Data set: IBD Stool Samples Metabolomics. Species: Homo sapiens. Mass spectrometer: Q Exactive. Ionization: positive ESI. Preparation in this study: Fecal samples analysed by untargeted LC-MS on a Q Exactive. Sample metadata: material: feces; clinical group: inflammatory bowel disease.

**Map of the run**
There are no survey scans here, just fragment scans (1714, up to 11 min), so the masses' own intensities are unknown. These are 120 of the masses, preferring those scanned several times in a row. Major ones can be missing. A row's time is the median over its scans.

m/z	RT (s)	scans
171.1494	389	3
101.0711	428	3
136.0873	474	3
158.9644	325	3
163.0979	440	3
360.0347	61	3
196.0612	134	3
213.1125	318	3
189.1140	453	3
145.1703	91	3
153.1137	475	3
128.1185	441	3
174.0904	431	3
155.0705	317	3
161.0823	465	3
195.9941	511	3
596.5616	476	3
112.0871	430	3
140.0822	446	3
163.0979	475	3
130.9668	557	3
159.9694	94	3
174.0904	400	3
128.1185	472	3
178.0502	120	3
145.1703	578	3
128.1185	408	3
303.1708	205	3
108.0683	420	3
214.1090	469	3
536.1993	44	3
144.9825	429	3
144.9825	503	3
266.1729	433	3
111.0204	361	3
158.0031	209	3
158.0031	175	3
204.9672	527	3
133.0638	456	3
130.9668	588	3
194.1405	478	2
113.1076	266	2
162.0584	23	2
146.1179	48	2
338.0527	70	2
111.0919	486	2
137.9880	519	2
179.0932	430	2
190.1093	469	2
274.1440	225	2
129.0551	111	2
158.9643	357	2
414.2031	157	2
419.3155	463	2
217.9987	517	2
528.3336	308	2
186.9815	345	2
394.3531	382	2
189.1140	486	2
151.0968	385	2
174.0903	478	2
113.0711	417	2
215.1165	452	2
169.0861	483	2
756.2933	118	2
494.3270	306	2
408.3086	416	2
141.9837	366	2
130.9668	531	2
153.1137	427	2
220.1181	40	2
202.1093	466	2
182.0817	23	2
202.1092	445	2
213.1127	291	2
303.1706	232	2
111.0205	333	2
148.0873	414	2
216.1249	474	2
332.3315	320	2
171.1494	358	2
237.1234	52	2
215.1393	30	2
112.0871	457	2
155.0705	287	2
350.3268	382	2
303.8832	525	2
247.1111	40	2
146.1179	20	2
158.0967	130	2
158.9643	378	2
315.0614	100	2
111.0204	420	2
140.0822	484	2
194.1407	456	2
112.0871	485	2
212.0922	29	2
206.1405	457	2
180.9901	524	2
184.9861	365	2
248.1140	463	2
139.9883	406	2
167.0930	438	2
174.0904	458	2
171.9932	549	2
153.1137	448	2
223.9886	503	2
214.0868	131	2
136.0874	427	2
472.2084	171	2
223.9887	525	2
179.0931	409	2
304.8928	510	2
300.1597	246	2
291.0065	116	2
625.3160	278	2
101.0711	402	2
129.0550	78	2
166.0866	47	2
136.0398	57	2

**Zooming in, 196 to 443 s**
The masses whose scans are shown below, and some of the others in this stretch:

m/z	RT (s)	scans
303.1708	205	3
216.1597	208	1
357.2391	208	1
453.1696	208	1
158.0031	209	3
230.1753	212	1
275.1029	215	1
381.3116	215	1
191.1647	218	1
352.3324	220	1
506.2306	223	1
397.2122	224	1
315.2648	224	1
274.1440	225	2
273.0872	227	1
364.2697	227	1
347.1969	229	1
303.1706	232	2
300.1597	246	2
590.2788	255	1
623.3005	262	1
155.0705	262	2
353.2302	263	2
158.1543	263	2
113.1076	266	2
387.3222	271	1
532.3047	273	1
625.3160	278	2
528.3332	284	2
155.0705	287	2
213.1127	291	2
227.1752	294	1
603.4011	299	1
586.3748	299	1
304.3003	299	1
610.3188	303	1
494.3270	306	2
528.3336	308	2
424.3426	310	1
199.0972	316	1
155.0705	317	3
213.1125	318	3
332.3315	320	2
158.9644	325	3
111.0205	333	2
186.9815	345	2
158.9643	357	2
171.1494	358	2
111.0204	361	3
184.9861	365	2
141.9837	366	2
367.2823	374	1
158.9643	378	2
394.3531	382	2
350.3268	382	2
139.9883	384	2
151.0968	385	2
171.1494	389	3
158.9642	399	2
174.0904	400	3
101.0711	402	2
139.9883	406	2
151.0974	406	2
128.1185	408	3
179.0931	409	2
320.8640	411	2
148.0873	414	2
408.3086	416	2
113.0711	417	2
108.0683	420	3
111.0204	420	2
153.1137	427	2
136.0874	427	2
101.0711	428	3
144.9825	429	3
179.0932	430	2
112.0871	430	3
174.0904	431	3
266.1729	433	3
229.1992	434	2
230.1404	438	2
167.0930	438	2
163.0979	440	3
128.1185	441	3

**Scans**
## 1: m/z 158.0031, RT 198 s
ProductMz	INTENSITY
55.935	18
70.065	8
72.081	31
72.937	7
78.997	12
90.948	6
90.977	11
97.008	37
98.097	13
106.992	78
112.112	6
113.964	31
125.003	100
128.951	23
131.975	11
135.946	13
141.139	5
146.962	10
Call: No formula scored well. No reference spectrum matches.

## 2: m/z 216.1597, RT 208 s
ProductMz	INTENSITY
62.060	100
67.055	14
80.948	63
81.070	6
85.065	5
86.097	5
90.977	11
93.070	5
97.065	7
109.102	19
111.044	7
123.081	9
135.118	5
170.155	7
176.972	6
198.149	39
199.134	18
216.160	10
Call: Ion C11H22NO3+, likely [M+H]+ of C11H21NO3; structure open. Confidence 0.95. Class: Organonitrogen compounds.
Peak assignments: 62.060 C2H8NO+ (C9H14O2 lost) | 67.055 C5H7+ (C6H15NO3 lost) | 81.070 C6H9+ (C5H13NO3 lost) | 85.065 C5H9O+ (C6H13NO2 lost) | 86.097 C5H12N+ (C6H10O3 lost) | 93.070 C7H9+ | 97.065 C6H9O+ (C5H13NO2 lost) | 109.102 C8H13+ (C3H9NO3 lost) | 111.044 C6H7O2+ | 123.081 C8H11O+ | 135.118 C10H15+ | 170.155 C10H20NO+ (CH2O2 lost) | 198.149 C11H20NO2+ (H2O lost) | 199.134 C11H19O3+ (NH3 lost) | 216.160 C11H22NO3+ precursor
Possible structures for C11H21NO3 [M+H]+ (probability): 8% CC(=O)CCCCCCC(=O)NCCO (in silico) | 6% O=CCCCCCCCC(=O)NCCO (in silico) | 3% N-(4-oxo-nonanoyl)-ethanolamine, CCCCCC(=O)CCC(=O)NCCO | 83% other

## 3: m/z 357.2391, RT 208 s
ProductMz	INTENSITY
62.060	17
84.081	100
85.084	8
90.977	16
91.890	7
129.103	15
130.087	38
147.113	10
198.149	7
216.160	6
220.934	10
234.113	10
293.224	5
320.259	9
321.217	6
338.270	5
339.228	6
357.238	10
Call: Ion C18H33N2O5+, likely [M+H]+ of C18H32N2O5; structure open. Confidence 0.89.
Peak assignments: 62.060 C2H8NO+ | 84.081 C5H10N+ | 129.103 C6H13N2O+ | 130.087 C6H12NO2+ | 147.113 C6H15N2O2+ | 198.149 C11H20NO2+ (C7H13NO3 lost) | 216.160 C11H22NO3+ (C7H11NO2 lost) | 293.224 C17H29N2O2+ (CH2O2 + H2O lost) | 321.217 C18H29N2O3+ (2 H2O lost) | 339.228 C18H31N2O4+ (H2O lost) | 357.238 C18H33N2O5+ precursor

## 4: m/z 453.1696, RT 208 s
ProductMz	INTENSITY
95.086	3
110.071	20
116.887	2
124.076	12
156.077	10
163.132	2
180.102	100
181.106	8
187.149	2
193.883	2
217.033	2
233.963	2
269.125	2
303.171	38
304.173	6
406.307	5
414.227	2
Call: Small ions: 156.077 C6H10N3O2+, 124.076 C7H10NO+, 110.071 C5H8N3+. No formula scored well. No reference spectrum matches.

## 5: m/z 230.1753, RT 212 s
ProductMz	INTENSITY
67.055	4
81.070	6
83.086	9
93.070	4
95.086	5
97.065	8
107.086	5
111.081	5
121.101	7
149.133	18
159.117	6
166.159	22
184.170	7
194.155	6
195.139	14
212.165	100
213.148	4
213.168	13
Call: Ion C12H24NO3+, likely [M+H]+ of C12H23NO3; structure open. Confidence 0.96.
Peak assignments: 67.055 C5H7+ (C7H17NO3 lost) | 81.070 C6H9+ (C6H15NO3 lost) | 83.086 C6H11+ (C6H13NO3 lost) | 93.070 C7H9+ | 95.086 C7H11+ (C5H13NO3 lost) | 97.065 C6H9O+ (C6H15NO2 lost) | 107.086 C8H11+ | 111.081 C7H11O+ (C5H13NO2 lost) | 121.101 C9H13+ | 149.133 C11H17+ | 159.117 C12H15+ | 166.159 C11H20N+ (CH2O2 + H2O lost) | 184.170 C11H22NO+ (CH2O2 lost) | 194.155 C12H20NO+ (2 H2O lost) | 195.139 C12H19O2+ (H2O + NH3 lost) | 212.165 C12H22NO2+ (H2O lost) | 213.148 C12H21O3+ (NH3 lost)
Possible structures for C12H23NO3 [M+H]+ (probability): 21% 12-amino-12-oxododecanoic acid, NC(=O)CCCCCCCCCCC(=O)O (in silico) | 79% other

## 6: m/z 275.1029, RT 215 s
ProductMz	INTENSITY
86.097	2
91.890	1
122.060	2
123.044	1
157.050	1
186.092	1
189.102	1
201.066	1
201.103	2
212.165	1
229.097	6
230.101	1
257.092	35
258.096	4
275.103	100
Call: Ion C14H15N2O4+, likely [M+H]+ of C14H14N2O4; structure open. Confidence 0.95. Class: Pyridines and derivatives.
Peak assignments: 122.060 C7H8NO+ (C7H7NO3 lost) | 201.103 C12H13N2O+ (C2H2O3 lost) | 229.097 C13H13N2O2+ (CH2O2 lost) | 257.092 C14H13N2O3+ (H2O lost) | 275.103 C14H15N2O4+ precursor

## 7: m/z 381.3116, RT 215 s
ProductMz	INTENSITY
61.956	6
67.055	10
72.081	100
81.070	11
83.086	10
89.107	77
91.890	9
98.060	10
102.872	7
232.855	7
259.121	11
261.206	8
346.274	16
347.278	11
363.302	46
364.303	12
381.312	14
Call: Ion C22H41N2O3+, likely [M+H]+ of C22H40N2O3; structure open. Confidence 0.78.
Peak assignments: 67.055 C5H7+ | 72.081 C4H10N+ | 81.070 C6H9+ | 83.086 C6H11+ | 89.107 C4H13N2+ | 98.060 C5H8NO+ | 346.274 C22H36NO2+ (H2O + NH3 lost) | 363.302 C22H39N2O2+ (H2O lost) | 381.312 C22H41N2O3+ precursor
Possible structures for C22H40N2O3 [M+H]+ (probability): 11% CCCCCC(O)C=CC1CCC(=O)C1CCCCC(=O)NCCCCN (in silico) | 89% other

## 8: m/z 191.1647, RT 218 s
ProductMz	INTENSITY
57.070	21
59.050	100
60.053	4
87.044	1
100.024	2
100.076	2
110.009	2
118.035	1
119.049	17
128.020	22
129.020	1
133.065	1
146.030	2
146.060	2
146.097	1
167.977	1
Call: Ion C10H23O3+, likely [M+H]+ of C10H22O3; structure open. Confidence 0.90.
Peak assignments: 57.070 C4H9+ (C6H14O3 lost) | 59.050 C3H7O+ (C7H16O2 lost)
Possible structures for C10H22O3 [M+H]+ (probability): 27% 1-(1-butoxypropan-2-yloxy)propan-2-ol, CCCCOCC(C)OCC(C)O | 5% 2-(2-butoxypropoxy)propan-1-ol, CCCCOC(C)COC(C)CO | 3% 3-(3-butoxypropoxy)propan-1-ol, CCCCOCCCOCCCO (in silico) | 3% 1-(2-butoxypropoxy)propan-2-ol, CCCCOC(C)COCC(C)O | 62% other

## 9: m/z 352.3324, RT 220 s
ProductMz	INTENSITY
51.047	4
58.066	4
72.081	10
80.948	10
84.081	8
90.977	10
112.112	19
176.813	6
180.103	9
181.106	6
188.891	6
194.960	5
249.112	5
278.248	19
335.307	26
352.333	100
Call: Precursor loses NH3 to 335.307. Formula candidates: C21H42N3O+ 0.92. The first would be C21H41N3O as [M+H]+. If C21H42N3O+: peaks explained: 335.307 C21H39N2O+, 278.248 C18H32NO+, 112.112 C7H14N+, 84.081 C5H10N+, 72.081 C4H10N+, 58.066 C3H8N+. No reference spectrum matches.

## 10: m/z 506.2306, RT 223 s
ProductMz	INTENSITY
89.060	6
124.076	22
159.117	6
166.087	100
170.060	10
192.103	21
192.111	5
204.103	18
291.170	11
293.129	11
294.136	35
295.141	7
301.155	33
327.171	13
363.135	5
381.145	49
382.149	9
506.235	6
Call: Small ions: 159.117 C12H15+, 124.076 C7H10NO+, 89.060 C4H9O2+. No formula scored well. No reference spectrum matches.

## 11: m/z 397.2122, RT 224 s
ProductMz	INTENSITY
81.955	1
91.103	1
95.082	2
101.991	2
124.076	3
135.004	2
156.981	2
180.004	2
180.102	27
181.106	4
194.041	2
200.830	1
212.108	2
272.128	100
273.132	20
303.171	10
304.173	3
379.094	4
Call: Formula candidates: C23H29N2O4+ 0.44. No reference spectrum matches.

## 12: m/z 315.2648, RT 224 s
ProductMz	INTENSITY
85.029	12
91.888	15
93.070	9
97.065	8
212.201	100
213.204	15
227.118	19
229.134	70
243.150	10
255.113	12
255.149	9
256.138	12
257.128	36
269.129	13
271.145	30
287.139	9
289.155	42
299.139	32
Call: [M+H]+ of C17H34N2O3; best candidate, uncertain: 2-[3-(decanoylamino)propyl-dimethylazaniumyl]acetate, CCCCCCCCCC(=O)NCCC[N+](C)(C)CC(=O)[O-]. Some main peaks are unassigned, so the spectrum may be mixed.

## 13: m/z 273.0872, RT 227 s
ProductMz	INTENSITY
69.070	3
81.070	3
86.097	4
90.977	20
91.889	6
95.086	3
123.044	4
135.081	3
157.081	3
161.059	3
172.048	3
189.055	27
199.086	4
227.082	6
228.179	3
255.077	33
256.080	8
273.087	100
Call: Tentative composition C14H13N2O4+. Confidence 0.51.
Peak assignments: 81.070 C6H9+ (C8H4N2O4 lost) | 123.044 C7H7O2+ (C7H6N2O2 lost) | 161.059 C10H9O2+ (C4H4N2O2 lost) | 189.055 C11H9O3+ (C3H4N2O lost) | 199.086 C12H11N2O+ (C2H2O3 lost) | 227.082 C13H11N2O2+ (CH2O2 lost) | 255.077 C14H11N2O3+ (H2O lost) | 273.087 C14H13N2O4+ precursor

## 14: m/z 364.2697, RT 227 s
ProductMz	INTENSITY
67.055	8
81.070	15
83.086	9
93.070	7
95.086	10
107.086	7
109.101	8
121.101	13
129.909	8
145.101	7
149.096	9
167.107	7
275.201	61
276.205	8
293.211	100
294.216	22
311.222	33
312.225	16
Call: Tentative composition C18H38NO6+. This ion alone may not settle the call. Confidence 0.73.
Peak assignments: 67.055 C5H7+ | 81.070 C6H9+ | 83.086 C6H11+ | 93.070 C7H9+ | 95.086 C7H11+ | 107.086 C8H11+ | 109.101 C8H13+ | 121.101 C9H13+ | 145.101 C11H13+ | 149.096 C10H13O+ | 167.107 C10H15O2+ | 275.201 C18H27O2+ | 293.211 C18H29O3+ | 311.222 C18H31O4+ (2 H2O + NH3 lost)

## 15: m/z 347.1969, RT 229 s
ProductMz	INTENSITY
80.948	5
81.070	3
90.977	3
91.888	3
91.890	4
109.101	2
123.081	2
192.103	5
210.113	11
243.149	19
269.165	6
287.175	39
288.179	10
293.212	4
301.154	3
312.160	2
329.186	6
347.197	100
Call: Tentative composition C19H27N2O4+. Confidence 0.71.
Peak assignments: 81.070 C6H9+ | 109.101 C8H13+ | 123.081 C8H11O+ | 192.103 C11H14NO2+ (C8H13NO2 lost) | 210.113 C11H16NO3+ (C8H11NO lost) | 243.149 C15H19N2O+ (C4H8O3 lost) | 269.165 C17H21N2O+ (C2H6O3 lost) | 287.175 C17H23N2O2+ (C2H4O2 lost) | 312.160 C19H22NO3+ (H2O + NH3 lost) | 329.186 C19H25N2O3+ (H2O lost) | 347.197 C19H27N2O4+ precursor

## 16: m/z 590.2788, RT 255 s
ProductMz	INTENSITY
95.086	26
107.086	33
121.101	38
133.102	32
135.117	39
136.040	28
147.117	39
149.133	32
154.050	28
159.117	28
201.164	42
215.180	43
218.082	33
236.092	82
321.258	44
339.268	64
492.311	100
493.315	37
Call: Formula candidates: C31H44NO8S+ 0.74. If C31H44NO8S+: fragments: 492.311 C31H42NO4+, 339.268 C24H35O+, 321.258 C24H33+, 236.092 C12H14NO4+, 218.082 C12H12NO3+, 215.180 C16H23+, 201.164 C15H21+, 159.117 C12H15+, 154.050 C7H8NO3+, 149.133 C11H17+, 147.117 C11H15+, 135.117 C10H15+, 133.102 C10H13+, 121.101 C9H13+, 107.086 C8H11+, 95.086 C7H11+. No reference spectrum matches.

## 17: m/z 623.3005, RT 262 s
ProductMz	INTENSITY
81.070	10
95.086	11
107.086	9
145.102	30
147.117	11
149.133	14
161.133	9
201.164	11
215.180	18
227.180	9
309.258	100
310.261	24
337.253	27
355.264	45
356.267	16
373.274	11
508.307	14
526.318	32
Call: Small ions: 161.133 C12H17+, 149.133 C11H17+, 147.117 C11H15+, 145.102 C11H13+, 107.086 C8H11+, 95.086 C7H11+, 81.070 C6H9+. No formula scored well. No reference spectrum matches.

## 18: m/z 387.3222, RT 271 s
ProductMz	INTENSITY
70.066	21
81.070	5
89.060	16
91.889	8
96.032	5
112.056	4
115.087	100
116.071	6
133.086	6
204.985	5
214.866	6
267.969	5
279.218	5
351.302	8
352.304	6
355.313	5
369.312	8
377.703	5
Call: Tentatively 3-hydroxyhexadecanoyl ornithine, CCCCCCCCCCCCCC(O)CC(=O)NC(CCCN)C(=O)O or a related isomer (C21H42N2O4, [M+H]+). Confidence 0.53. Class: Carboxylic acids and derivatives.
Peak assignments: 70.066 C4H8N+ | 81.070 C6H9+ | 115.087 C5H11N2O+ | 116.071 C5H10NO2+ | 351.302 C21H39N2O2+ (2 H2O lost) | 369.312 C21H41N2O3+ (H2O lost)

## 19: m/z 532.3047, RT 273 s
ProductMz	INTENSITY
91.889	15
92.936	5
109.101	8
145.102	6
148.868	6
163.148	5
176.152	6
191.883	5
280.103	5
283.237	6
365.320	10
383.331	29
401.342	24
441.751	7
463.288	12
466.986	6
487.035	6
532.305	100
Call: Tentative composition C31H43NNaO5+. This ion alone may not settle the call.

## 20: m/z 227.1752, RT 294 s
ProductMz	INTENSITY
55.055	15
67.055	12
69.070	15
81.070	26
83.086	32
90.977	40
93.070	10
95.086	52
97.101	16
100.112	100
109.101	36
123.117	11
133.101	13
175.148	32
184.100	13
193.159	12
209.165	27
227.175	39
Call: Ion C12H23N2O2+, likely [M+H]+ of C12H22N2O2; structure open. Confidence 0.83.
Peak assignments: 55.055 C4H7+ (C8H16N2O2 lost) | 67.055 C5H7+ (C7H16N2O2 lost) | 69.070 C5H9+ (C7H14N2O2 lost) | 81.070 C6H9+ (C6H14N2O2 lost) | 83.086 C6H11+ (C6H12N2O2 lost) | 93.070 C7H9+ (C5H14N2O2 lost) | 95.086 C7H11+ (C5H12N2O2 lost) | 97.101 C7H13+ (C5H10N2O2 lost) | 100.112 C6H14N+ (C6H9NO2 lost) | 109.101 C8H13+ (C4H10N2O2 lost) | 123.117 C9H15+ (C3H8N2O2 lost) | 133.101 C10H13+ | 209.165 C12H21N2O+ (H2O lost) | 227.175 C12H23N2O2+ precursor
Possible structures for C12H22N2O2 [M+H]+ (probability): 20% 1,8-diazacyclotetradecane-2,7-dione, O=C1CCCCC(=O)NCCCCCCN1 | 80% other

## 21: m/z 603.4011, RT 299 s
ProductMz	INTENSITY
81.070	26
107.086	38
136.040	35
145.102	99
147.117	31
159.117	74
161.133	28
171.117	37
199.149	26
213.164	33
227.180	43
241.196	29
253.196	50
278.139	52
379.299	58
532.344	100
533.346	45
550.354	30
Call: Ion C34H55N2O7+, likely [M+NH4]+ of C34H51NO7; structure open. Confidence 0.91.
Peak assignments: 81.070 C6H9+ | 107.086 C8H11+ | 136.040 C7H6NO2+ | 145.102 C11H13+ | 147.117 C11H15+ | 159.117 C12H15+ | 161.133 C12H17+ | 171.117 C13H15+ | 199.149 C15H19+ | 213.164 C16H21+ | 227.180 C17H23+ | 241.196 C18H25+ | 253.196 C19H25+ | 278.139 C15H20NO4+ | 379.299 C27H39O+ | 532.344 C34H46NO4+ | 550.354 C34H48NO5+ (2 H2O + NH3 lost)
Possible structures for C34H51NO7 [M+NH4]+ (probability): 8% Cc1ccc(OC(=O)C(C)CCCC(C)C2CCC3C4C(O)CC5CC(O)CCC5(C)C4CC(O)C23C)c([N+](=O)[O-])c1 (in silico) | 3% CC(CCCC(C)C1CCC2C3C(O)CC4CC(O)CCC4(C)C3CC(O)C12C)C(=O)Nc1ccc(O)c(C(=O)O)c1 (in silico) | 89% other

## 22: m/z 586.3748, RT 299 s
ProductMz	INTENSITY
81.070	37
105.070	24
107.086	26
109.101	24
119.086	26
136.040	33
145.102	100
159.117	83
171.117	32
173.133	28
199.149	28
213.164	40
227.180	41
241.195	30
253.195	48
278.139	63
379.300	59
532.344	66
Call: Elutes with scan 21, and the two masses fit one molecule, C34H51NO7, as [M+NH4]+ there and [M+H]+ here. The ion is then C34H52NO7+.
Peak assignments: 81.070 C6H9+ | 105.070 C8H9+ | 107.086 C8H11+ | 109.101 C8H13+ | 119.086 C9H11+ | 136.040 C7H6NO2+ | 145.102 C11H13+ | 159.117 C12H15+ | 171.117 C13H15+ | 173.133 C13H17+ | 199.149 C15H19+ | 213.164 C16H21+ | 227.180 C17H23+ | 241.195 C18H25+ | 253.195 C19H25+ | 278.139 C15H20NO4+ | 379.300 C27H39O+ | 532.344 C34H46NO4+ (3 H2O lost)

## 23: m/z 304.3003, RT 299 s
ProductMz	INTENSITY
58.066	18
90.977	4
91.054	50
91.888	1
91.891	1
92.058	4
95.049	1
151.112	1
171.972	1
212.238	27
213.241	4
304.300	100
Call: The ion is C21H38N+. Confidence 1.00.
Peak assignments: 58.066 C3H8N+ | 91.054 C7H7+ | 212.238 C14H30N+ (C7H8 lost) | 304.300 C21H38N+ precursor

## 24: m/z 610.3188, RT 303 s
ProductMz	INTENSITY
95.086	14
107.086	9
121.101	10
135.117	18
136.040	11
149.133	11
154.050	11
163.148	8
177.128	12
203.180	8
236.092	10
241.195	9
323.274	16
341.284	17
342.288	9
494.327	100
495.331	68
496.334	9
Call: Small ions: 163.148 C12H19+, 154.050 C7H8NO3+, 149.133 C11H17+, 135.117 C10H15+, 121.101 C9H13+, 107.086 C8H11+, 95.086 C7H11+. No formula scored well. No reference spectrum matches.

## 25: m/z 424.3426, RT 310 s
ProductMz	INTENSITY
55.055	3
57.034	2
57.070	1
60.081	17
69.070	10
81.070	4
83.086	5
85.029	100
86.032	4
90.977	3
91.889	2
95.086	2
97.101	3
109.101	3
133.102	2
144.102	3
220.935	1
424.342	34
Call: The ion is C25H46NO4+. Confidence 1.00.
Peak assignments: 60.081 C3H10N+ | 69.070 C5H9+ | 83.086 C6H11+ | 85.029 C4H5O2+ | 424.342 C25H46NO4+ precursor

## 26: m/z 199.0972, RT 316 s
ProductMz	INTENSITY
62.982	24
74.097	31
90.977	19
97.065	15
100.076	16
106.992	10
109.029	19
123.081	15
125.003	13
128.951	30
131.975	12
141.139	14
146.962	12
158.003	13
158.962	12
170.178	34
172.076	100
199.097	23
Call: Tentative composition C10H15O4+. A better scan would help confirm this. Some main peaks are unassigned, so the spectrum may be mixed.

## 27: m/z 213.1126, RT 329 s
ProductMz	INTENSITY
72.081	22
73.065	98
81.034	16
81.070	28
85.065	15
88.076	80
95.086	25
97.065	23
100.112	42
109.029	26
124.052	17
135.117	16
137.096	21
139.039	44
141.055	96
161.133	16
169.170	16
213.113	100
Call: Ion C11H17O4+, likely [M+H]+ of C11H16O4; structure open. Confidence 0.70.
Peak assignments: 73.065 C4H9O+ (C7H8O3 lost) | 81.034 C5H5O+ (C6H12O3 lost) | 81.070 C6H9+ (C5H8O4 lost) | 85.065 C5H9O+ (C6H8O3 lost) | 95.086 C7H11+ (C4H6O4 lost) | 97.065 C6H9O+ (C5H8O3 lost) | 109.029 C6H5O2+ (C5H12O2 lost) | 124.052 C7H8O2+• | 135.117 C10H15+ (CH2O4 lost) | 137.096 C9H13O+ (C2H4O3 lost) | 139.039 C7H7O3+ (C4H10O lost) | 141.055 C7H9O3+ (C4H8O lost) | 213.113 C11H17O4+ precursor

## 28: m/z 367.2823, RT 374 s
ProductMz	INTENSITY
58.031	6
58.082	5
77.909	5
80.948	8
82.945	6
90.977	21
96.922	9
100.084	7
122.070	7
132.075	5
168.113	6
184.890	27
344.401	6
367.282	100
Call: The ion is C20H40NaO4+. This ion alone may not settle the call.

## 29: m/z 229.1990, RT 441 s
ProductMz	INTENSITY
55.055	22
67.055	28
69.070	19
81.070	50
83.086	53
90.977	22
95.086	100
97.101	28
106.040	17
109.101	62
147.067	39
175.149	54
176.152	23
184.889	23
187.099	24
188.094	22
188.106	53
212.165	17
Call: Small ions: 97.101 C7H13+, 83.086 C6H11+, 69.070 C5H9+, 55.055 C4H7+. No formula scored well. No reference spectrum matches.

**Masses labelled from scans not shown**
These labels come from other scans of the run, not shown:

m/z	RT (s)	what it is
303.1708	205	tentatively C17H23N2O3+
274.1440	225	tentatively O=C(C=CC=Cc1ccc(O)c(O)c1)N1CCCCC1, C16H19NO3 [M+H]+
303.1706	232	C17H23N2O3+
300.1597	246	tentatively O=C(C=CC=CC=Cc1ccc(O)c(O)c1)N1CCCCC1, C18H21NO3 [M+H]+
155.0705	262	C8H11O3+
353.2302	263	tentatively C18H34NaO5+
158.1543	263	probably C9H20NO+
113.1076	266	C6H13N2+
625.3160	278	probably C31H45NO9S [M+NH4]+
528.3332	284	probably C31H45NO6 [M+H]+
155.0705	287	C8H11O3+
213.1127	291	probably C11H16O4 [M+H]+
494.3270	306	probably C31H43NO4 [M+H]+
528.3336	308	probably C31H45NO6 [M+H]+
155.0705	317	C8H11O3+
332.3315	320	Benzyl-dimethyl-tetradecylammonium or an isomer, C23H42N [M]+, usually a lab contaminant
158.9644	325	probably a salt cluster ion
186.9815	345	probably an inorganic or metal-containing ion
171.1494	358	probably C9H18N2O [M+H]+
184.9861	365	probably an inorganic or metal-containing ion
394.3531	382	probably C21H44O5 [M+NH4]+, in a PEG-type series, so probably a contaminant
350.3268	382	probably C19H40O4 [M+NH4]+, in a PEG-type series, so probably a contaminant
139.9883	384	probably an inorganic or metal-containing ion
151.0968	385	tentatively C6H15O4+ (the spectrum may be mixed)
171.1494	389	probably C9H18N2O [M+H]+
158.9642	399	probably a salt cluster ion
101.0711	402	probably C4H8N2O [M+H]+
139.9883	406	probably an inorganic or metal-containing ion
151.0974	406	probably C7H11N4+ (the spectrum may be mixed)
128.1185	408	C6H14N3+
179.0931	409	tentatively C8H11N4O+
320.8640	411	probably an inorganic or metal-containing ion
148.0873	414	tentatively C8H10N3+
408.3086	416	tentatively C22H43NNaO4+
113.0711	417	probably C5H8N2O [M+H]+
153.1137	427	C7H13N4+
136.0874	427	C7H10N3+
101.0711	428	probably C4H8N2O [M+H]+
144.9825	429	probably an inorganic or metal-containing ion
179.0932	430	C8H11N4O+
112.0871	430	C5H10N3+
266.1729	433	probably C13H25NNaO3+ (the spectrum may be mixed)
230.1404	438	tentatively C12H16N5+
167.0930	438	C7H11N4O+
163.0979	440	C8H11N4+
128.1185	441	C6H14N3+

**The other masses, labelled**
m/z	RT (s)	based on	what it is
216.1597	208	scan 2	probably C11H21NO3 [M+H]+
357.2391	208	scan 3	probably C18H32N2O5 [M+H]+
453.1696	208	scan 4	unknown
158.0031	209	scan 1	unknown
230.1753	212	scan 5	probably C12H23NO3 [M+H]+
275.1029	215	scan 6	probably C14H14N2O4 [M+H]+
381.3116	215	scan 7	probably C22H40N2O3 [M+H]+
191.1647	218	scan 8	probably C10H22O3 [M+H]+
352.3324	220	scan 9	unknown
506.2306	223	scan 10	unknown
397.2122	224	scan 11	unknown
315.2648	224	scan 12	tentatively 2-[3-(decanoylamino)propyl-dimethylazaniumyl]acetate, C17H34N2O3 [M+H]+ (the spectrum may be mixed), usually a lab contaminant
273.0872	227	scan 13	tentatively C14H13N2O4+
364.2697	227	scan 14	tentatively C18H38NO6+
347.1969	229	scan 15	tentatively C19H27N2O4+
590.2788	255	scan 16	unknown
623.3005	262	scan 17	unknown
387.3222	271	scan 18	tentatively 3-hydroxyhexadecanoyl ornithine or an isomer, C21H42N2O4 [M+H]+
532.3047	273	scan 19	tentatively C31H43NNaO5+
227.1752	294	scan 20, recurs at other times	probably C12H22N2O2 [M+H]+ (perhaps background, or a peak's tail)
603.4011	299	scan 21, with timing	probably [M+NH4]+ of the molecule that gives 586.3748 (C34H51NO7)
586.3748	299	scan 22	probably C34H51NO7 [M+H]+
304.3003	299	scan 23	C21H38N+
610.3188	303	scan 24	unknown
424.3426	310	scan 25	C25H46NO4+
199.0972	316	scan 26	tentatively C10H15O4+ (the spectrum may be mixed)
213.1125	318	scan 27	probably C11H16O4 [M+H]+
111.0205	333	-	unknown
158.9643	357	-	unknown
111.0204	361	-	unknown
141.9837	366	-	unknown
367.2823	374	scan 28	probably C20H40NaO4+
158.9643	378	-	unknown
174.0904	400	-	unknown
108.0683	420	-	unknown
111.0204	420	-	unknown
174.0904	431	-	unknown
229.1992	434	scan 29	unknown

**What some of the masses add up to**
- At 299 s, 2 masses probably come from one molecule, C34H51NO7: 586.3748 [M+H]+ and 603.4011 [M+NH4]+.